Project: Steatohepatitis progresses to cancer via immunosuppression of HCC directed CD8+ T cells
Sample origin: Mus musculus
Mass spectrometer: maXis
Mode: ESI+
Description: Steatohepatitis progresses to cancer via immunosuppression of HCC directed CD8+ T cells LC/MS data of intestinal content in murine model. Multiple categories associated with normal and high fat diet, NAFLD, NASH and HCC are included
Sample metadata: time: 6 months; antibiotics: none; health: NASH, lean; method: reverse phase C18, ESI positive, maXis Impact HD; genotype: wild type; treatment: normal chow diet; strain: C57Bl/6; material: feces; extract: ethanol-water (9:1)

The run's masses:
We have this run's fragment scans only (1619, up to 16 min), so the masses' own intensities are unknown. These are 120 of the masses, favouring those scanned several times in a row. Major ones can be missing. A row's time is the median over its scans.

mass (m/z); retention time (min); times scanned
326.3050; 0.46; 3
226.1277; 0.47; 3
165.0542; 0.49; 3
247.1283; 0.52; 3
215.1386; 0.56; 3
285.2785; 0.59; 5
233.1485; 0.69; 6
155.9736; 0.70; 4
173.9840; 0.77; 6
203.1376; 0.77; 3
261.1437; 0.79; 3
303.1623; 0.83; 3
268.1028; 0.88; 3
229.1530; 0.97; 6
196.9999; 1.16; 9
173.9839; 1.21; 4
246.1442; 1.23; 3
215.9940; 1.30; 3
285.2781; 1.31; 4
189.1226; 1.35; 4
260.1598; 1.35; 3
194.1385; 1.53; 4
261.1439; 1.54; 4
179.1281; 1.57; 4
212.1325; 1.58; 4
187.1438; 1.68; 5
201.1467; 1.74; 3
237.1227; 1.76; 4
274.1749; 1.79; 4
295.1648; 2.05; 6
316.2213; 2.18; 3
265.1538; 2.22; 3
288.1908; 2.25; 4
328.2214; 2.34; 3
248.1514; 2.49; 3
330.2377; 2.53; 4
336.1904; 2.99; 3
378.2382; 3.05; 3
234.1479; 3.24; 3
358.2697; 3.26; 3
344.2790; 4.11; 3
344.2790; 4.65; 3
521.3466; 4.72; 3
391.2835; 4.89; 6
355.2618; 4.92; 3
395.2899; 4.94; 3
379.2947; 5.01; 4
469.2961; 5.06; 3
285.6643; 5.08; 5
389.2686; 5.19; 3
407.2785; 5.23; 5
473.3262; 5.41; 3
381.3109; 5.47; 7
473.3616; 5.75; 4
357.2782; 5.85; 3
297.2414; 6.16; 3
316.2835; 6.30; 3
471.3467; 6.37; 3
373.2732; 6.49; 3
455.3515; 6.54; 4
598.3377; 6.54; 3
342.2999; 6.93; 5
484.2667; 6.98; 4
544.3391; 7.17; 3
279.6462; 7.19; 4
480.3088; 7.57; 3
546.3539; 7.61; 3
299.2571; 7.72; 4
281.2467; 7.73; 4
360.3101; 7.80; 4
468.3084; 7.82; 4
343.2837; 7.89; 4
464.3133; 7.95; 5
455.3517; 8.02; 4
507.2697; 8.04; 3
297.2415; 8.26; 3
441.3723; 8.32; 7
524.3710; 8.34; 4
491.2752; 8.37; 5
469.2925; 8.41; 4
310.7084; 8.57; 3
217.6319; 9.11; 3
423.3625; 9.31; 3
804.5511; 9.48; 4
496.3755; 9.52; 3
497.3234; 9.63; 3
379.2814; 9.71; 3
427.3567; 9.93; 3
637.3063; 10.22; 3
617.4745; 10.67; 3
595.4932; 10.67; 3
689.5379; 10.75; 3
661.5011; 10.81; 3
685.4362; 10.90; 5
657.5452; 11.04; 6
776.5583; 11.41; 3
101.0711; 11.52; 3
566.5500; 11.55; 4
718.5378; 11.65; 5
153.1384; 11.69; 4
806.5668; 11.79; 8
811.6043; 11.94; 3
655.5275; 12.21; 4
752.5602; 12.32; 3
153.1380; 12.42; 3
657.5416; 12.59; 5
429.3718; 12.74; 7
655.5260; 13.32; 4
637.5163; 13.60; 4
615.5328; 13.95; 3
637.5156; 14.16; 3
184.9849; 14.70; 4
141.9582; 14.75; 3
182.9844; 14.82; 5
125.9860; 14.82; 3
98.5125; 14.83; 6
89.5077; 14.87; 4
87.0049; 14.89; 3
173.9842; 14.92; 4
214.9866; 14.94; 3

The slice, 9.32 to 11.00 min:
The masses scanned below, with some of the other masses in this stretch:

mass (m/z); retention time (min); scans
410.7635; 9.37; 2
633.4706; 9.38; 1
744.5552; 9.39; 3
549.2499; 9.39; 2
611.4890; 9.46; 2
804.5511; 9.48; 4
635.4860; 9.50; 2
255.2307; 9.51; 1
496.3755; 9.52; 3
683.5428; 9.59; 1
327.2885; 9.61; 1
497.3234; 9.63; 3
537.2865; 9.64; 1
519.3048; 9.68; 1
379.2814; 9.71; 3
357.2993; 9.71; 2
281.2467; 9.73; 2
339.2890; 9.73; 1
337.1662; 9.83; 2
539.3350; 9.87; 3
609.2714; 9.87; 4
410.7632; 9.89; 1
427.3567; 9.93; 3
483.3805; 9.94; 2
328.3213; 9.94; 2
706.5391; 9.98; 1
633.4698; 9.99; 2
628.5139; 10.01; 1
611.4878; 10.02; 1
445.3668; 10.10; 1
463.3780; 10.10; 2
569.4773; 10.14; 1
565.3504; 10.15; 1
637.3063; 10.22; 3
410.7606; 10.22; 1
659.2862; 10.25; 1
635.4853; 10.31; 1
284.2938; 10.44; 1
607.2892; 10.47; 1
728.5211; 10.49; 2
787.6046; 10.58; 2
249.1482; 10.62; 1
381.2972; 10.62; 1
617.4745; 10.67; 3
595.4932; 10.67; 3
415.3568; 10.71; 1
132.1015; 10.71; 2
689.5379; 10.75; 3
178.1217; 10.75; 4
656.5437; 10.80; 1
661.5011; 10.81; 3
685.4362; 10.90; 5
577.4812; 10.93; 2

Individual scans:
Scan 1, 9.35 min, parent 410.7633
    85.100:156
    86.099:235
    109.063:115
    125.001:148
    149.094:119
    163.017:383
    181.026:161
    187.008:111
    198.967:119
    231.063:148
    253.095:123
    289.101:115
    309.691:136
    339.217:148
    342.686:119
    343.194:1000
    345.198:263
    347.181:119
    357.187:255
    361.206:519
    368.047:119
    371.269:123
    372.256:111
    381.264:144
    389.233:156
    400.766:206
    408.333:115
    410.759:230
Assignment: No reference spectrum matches. Formula: undetermined. Small ions: 85.100 C6H13+.

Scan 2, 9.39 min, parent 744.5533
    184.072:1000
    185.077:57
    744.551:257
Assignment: Ion formula C41H79NO8P+; adduct and structure open. (p = 1.00).
Assigned peaks: m/z 184.072 C5H15NO4P+; m/z 744.551 C41H79NO8P+ (precursor)

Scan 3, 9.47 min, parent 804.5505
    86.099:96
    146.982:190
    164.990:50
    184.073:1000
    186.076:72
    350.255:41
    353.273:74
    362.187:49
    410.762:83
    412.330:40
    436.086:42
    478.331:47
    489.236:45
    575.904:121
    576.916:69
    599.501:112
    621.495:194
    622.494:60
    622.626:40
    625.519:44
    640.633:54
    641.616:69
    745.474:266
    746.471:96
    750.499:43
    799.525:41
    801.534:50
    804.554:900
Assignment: C46H79NO8P+; most likely C46H78NO8P as [M+H]+. No structure assigned. (p = 0.80). Likely class: Glycerophospholipids.
Assigned peaks: m/z 184.073 C5H15NO4P+; m/z 478.331 C31H44NO3+; m/z 489.236 C27H38O6P+; m/z 599.501 C39H67O4+; m/z 745.474 C43H70O8P+ loss of C3H9N; m/z 746.471 C42H69NO8P+ loss of C4H10; m/z 804.554 C46H79NO8P+ (precursor)

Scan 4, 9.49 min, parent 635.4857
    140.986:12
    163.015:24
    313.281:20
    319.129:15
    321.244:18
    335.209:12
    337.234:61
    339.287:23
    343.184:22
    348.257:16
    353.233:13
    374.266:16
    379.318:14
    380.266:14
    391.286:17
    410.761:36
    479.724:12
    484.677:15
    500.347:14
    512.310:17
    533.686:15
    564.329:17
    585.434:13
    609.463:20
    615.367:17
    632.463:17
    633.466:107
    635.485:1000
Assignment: Tentative composition C36H68NaO7+.

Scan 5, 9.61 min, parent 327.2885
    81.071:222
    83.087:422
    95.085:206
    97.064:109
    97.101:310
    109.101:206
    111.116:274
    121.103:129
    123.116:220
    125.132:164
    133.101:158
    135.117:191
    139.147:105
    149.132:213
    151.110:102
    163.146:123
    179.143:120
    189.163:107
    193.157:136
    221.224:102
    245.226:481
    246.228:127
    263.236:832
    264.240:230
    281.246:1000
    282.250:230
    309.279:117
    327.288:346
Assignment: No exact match. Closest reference: FA 18:2 ethyl ester ([M+H]+ 309.2788), shifted by +18.0106 (+H2O). That gives C20H39O3+. Reads as water added: a hydrated form, or a less dehydrated ion of the same compound. Treat the relationship as a lead only.
Assigned peaks: m/z 81.071 C6H9+; m/z 95.085 C7H11+; m/z 97.064 C6H9O+; m/z 97.101 C7H13+; m/z 109.101 C8H13+; m/z 111.116 C8H15+; m/z 123.116 C9H15+; m/z 125.132 C9H17+; m/z 133.101 C10H13+; m/z 135.117 C10H15+; m/z 149.132 C11H17+; m/z 151.110 C10H15O+; m/z 179.143 C12H19O+; m/z 221.224 C16H29+; m/z 245.226 C18H29+; m/z 263.236 C18H31O+; m/z 281.246 C18H33O2+ loss of C2H6O; m/z 309.279 C20H37O2+ loss of H2O; m/z 327.288 C20H39O3+ (precursor)

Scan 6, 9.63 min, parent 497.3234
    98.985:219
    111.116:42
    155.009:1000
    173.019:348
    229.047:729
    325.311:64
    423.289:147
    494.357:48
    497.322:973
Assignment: Lipid LPG O-18:1 (C24H49O8P, [M+H]+); chains and positions are not fixed. (p = 0.90).
Assigned peaks: m/z 98.985 H4O4P+; m/z 111.116 C8H15+; m/z 155.009 C3H8O5P+; m/z 229.047 C6H14O7P+; m/z 325.311 C21H41O2+; m/z 497.322 C24H50O8P+ (precursor)

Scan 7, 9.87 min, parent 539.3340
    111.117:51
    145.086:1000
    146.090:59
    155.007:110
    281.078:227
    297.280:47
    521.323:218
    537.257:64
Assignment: Tentative composition C26H52O9P+.
Assigned peaks: m/z 111.117 C8H15+; m/z 145.086 C7H13O3+; m/z 521.323 C26H50O8P+ loss of H2O

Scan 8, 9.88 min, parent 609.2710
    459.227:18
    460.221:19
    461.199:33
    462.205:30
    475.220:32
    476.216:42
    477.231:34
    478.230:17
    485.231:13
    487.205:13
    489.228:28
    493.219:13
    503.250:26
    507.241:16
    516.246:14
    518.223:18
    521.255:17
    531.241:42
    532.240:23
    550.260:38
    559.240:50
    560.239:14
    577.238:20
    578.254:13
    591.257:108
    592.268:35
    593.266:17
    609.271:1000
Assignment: Tentative composition C35H37N4O6+. (p = 0.70).
Assigned peaks: m/z 459.227 C28H31N2O4+; m/z 460.221 C27H30N3O4+; m/z 462.205 C31H28NO3+; m/z 475.220 C28H31N2O5+; m/z 476.216 C27H30N3O5+; m/z 477.231 C30H29N4O2+; m/z 478.230 C27H32N3O5+; m/z 507.241 C31H31N4O3+; m/z 516.246 C30H34N3O5+ loss of C5H3NO; m/z 521.255 C32H33N4O3+ loss of C3H4O3; m/z 531.241 C33H31N4O3+ loss of C2H6O3; m/z 532.240 C30H34N3O6+ loss of C5H3N; m/z 560.239 C34H32N4O4+•; m/z 578.254 C34H34N4O5+•; m/z 591.257 C35H35N4O5+ loss of H2O; m/z 592.268 C35H36N4O5+•; m/z 609.271 C35H37N4O6+ (precursor)

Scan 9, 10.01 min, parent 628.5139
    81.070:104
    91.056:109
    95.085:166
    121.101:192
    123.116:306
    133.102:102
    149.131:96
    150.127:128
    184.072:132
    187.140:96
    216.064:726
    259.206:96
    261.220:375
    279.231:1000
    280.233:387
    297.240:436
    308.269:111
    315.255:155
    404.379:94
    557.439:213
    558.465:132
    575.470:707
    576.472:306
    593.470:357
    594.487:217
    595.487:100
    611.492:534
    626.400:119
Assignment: Tentative composition C36H70NO7+. (p = 0.61).
Assigned peaks: m/z 81.070 C6H9+; m/z 95.085 C7H11+; m/z 121.101 C9H13+; m/z 123.116 C9H15+; m/z 133.102 C10H13+; m/z 150.127 C10H16N+; m/z 259.206 C18H27O+; m/z 261.220 C18H29O+; m/z 279.231 C18H31O2+; m/z 297.240 C18H33O3+; m/z 315.255 C21H33NO+•; m/z 557.439 C32H61O7+ loss of C4H9N; m/z 558.465 C36H62O4+•; m/z 594.487 C36H66O6+•
Structure candidates for C36H66O7 [M+NH4]+, most likely first: CCCCCCCCCCCCCC(O)C1CCC(C(O)CCCCC(O)CCCCCC2CC(CC(C)=O)C(=O)O2)O1, p=14%; other, p=86%

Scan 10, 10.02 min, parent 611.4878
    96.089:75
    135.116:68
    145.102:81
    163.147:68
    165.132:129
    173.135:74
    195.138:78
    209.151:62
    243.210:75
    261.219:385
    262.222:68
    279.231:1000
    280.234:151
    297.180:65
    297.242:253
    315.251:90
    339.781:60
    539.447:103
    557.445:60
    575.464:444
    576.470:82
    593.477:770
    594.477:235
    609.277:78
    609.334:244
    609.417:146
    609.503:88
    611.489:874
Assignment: Tentative composition C36H67O7+. (p = 0.83).
Assigned peaks: m/z 135.116 C10H15+; m/z 145.102 C11H13+; m/z 163.147 C12H19+; m/z 195.138 C12H19O2+; m/z 243.210 C18H27+; m/z 261.219 C18H29O+; m/z 279.231 C18H31O2+; m/z 297.242 C18H33O3+; m/z 315.251 C18H35O4+; m/z 539.447 C36H59O3+; m/z 575.464 C36H63O5+ loss of 2 H2O; m/z 593.477 C36H65O6+ loss of H2O; m/z 611.489 C36H67O7+ (precursor)

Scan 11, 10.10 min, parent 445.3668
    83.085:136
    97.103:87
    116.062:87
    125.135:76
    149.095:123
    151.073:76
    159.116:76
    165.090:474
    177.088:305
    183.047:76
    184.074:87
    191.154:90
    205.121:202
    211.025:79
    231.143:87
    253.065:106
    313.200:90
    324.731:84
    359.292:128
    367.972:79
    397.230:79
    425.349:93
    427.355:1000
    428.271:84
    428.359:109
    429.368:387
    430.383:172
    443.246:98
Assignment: Ion formula C29H49O3+; adduct and structure open. (p = 0.95).
Assigned peaks: m/z 83.085 C6H11+; m/z 149.095 C10H13O+; m/z 159.116 C12H15+; m/z 165.090 C10H13O2+; m/z 205.121 C13H17O2+; m/z 359.292 C24H39O2+ loss of C5H10O; m/z 427.355 C29H47O2+ loss of H2O

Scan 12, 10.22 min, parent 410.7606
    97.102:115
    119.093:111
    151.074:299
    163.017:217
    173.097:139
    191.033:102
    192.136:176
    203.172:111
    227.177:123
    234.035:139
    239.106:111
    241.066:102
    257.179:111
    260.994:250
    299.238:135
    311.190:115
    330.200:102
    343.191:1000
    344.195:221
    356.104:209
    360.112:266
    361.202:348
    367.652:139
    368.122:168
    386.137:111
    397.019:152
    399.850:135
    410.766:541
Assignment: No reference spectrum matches. Formula: undetermined. Small ions: 97.102 C7H13+.

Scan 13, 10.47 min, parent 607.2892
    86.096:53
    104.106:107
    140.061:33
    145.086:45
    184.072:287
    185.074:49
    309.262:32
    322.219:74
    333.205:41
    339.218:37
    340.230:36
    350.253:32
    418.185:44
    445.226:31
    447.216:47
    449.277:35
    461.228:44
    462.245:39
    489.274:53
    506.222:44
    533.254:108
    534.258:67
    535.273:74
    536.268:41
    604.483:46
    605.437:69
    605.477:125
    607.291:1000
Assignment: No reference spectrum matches. Formula: undetermined. Small ions: 104.106 C5H14NO+, 86.096 C5H12N+. Commonly read as 104.106 (choline), though other structures fit.

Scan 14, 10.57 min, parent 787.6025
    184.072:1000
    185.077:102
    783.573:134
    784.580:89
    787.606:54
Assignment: Ion formula C44H85NO8P+; adduct and structure open. The selected precursor is its M+1 isotope peak. (p = 0.94)

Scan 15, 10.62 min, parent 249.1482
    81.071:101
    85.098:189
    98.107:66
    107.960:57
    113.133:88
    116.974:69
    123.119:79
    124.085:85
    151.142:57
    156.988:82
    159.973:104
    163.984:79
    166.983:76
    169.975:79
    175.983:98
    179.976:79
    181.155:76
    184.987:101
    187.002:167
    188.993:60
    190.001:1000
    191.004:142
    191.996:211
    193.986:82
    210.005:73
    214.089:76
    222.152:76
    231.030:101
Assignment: Tentative composition C15H21O3+. Some main peaks are unassigned, so the spectrum may be mixed.

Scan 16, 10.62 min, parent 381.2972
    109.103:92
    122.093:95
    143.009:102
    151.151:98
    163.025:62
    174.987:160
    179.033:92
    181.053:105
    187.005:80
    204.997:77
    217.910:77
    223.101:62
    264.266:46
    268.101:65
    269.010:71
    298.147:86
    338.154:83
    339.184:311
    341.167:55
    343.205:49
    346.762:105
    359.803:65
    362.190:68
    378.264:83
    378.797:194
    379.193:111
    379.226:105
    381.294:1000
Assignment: Tentative composition C21H42NaO4+. A better scan would help confirm this. Some main peaks are unassigned, so the spectrum may be mixed.

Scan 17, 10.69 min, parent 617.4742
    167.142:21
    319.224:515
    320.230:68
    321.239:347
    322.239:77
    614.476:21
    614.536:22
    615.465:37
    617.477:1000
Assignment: C36H66NaO6+; most likely C36H66O6 as [M+Na]+. No structure assigned. (p = 0.74).
Assigned peaks: m/z 167.142 C11H19O+; m/z 321.239 C18H34NaO3+; m/z 617.477 C36H66NaO6+ (precursor)

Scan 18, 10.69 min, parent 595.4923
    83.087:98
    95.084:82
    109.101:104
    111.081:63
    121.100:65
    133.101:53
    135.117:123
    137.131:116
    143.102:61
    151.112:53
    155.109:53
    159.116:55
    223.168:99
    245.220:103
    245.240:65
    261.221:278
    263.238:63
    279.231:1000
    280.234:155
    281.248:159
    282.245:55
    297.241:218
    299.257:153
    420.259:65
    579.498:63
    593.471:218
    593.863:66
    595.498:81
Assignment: Comes out with scan 17, and together they fit one molecule, C36H66O6, as [M+Na]+ there and [M+H]+ here. The ion is then C36H67O6+.
Assigned peaks: m/z 95.084 C7H11+; m/z 109.101 C8H13+; m/z 121.100 C9H13+; m/z 133.101 C10H13+; m/z 135.117 C10H15+; m/z 151.112 C10H15O+; m/z 159.116 C12H15+; m/z 223.168 C14H23O2+; m/z 261.221 C18H29O+; m/z 279.231 C18H31O2+; m/z 281.248 C18H33O2+; m/z 297.241 C18H33O3+; m/z 299.257 C18H35O3+; m/z 595.498 C36H67O6+ (precursor)
Structure candidates for C36H66O6 [M+H]+, most likely first: CCCCCCC(O)CC1OC1CCCCCCCC(=O)OC(CC=CCCCCCCCC(=O)O)CCCCCC, p=7%; other, p=93%

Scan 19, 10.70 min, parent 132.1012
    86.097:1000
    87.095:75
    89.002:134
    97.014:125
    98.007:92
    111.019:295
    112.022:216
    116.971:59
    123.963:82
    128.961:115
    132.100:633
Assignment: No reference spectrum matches. Formula candidates: C6H14NO2+, score 0.13. Precursor loses CH2O2 to 86.097. Small ions: 86.097 C5H12N+. Commonly read as 86.097 (leucine or isoleucine immonium), though other structures fit.

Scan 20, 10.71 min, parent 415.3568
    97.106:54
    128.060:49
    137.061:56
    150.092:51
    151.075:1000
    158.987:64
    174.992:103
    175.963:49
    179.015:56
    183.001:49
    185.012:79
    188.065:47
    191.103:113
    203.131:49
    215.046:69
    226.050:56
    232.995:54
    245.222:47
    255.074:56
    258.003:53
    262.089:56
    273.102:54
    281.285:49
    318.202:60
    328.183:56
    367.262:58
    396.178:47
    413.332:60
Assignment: Tentative composition C28H47O2+. (p = 0.81).
Assigned peaks: m/z 151.075 C9H11O2+; m/z 281.285 C19H37O+
Structure candidates for C28H46O2 [M+H]+, most likely first: CC(C)=CCCC(C)CCCC(C)CCCC1(C)CCc2cc(O)c(C)c(C)c2O1, p=5%; CC(=CCCC1(C)CCc2cc(O)c(C)c(C)c2O1)CCCC(C)CCCC(C)C, p=4%; CC(C)=CCCC(C)CCCC(C)CCCC1(C)CCc2c(C)c(O)cc(C)c2O1, p=4%; CC(=CCCC(C)CCCC1(C)CCc2cc(O)c(C)c(C)c2O1)CCCC(C)C, p=3%; other, p=84%

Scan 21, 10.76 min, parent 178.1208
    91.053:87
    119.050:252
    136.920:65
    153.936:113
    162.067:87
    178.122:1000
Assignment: Tentative composition C11H16NO+. (p = 0.83).
Assigned peaks: m/z 91.053 C7H7+ loss of C4H9NO; m/z 119.050 C8H7O+ loss of C3H9N; m/z 178.122 C11H16NO+ (precursor)

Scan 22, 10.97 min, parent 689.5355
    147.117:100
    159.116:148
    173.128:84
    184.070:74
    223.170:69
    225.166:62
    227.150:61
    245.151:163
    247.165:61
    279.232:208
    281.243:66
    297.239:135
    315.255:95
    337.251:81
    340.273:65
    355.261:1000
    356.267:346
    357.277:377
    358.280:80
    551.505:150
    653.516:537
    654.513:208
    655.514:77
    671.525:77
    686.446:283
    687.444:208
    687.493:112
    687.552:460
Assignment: Tentative composition C42H73O7+. (p = 0.77). Likely class: Steroids and steroid derivatives.
Assigned peaks: m/z 147.117 C11H15+; m/z 159.116 C12H15+; m/z 223.170 C14H23O2+; m/z 279.232 C18H31O2+; m/z 337.251 C24H33O+; m/z 355.261 C24H35O2+; m/z 357.277 C24H37O2+; m/z 551.505 C35H67O4+; m/z 653.516 C42H69O5+ loss of 2 H2O; m/z 671.525 C42H71O6+ loss of H2O

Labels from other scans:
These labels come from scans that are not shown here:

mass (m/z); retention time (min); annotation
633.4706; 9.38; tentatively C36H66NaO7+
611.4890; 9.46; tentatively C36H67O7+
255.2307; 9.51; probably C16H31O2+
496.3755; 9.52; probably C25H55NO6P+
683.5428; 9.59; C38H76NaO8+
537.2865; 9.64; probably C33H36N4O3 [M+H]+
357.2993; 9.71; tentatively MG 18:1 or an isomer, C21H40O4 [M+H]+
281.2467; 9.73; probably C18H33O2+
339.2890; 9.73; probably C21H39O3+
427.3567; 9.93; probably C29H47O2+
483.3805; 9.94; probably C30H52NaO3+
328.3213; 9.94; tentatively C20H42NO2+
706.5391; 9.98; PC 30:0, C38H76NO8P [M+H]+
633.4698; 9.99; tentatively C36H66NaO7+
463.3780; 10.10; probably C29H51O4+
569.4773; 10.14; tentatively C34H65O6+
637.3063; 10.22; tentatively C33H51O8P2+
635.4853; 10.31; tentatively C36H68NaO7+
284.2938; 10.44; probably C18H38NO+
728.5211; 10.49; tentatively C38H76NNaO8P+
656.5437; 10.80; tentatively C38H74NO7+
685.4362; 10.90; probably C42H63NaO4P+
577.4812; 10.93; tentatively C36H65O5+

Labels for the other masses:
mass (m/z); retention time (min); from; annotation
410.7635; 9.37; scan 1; no label
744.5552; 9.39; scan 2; C41H79NO8P+
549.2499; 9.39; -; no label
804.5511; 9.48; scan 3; probably C46H78NO8P [M+H]+
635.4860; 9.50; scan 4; tentatively C36H68NaO7+
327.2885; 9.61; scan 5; C20H39O3+
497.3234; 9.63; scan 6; LPG O-18:1, C24H49O8P [M+H]+
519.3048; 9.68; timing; probably [M+Na]+ of the molecule that gives 497.3234 (LPG O-18:1)
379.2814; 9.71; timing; probably [M+Na]+ of the molecule that gives 357.2993 (tentatively MG 18:1 or an isomer)
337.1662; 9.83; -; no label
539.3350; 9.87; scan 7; tentatively C26H52O9P+
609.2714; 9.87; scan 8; tentatively C35H37N4O6+
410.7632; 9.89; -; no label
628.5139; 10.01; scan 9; tentatively C36H70NO7+
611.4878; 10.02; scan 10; tentatively C36H67O7+
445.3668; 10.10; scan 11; C29H49O3+
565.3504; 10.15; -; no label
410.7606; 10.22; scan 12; no label
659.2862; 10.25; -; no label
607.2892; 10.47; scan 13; no label
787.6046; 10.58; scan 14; perhaps an isotope peak of C44H85NO8P+
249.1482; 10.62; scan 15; tentatively C15H21O3+ (the spectrum may be mixed)
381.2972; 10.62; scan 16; tentatively C21H42NaO4+ (the spectrum may be mixed)
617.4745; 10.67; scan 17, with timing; probably [M+Na]+ of the molecule that gives 595.4932 (C36H66O6)
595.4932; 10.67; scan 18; probably C36H66O6 [M+H]+
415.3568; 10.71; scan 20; tentatively C28H47O2+
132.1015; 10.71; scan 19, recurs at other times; no label (perhaps background, or a peak's tail)
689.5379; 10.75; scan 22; tentatively C42H73O7+
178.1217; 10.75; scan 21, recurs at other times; tentatively C11H16NO+ (perhaps background, or a peak's tail)
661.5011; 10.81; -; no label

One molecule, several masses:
- At 9.63 min, 2 masses probably come from one molecule, LPG O-18:1 (C24H49O8P): 497.3234 [M+H]+ and 519.3048 [M+Na]+.
- At 9.71 min, 2 masses probably come from one molecule, tentatively MG 18:1 or an isomer (C21H40O4): 357.2993 [M+H]+ and 379.2814 [M+Na]+.
- At 10.67 min, 2 masses probably come from one molecule, C36H66O6: 595.4932 [M+H]+ and 617.4745 [M+Na]+.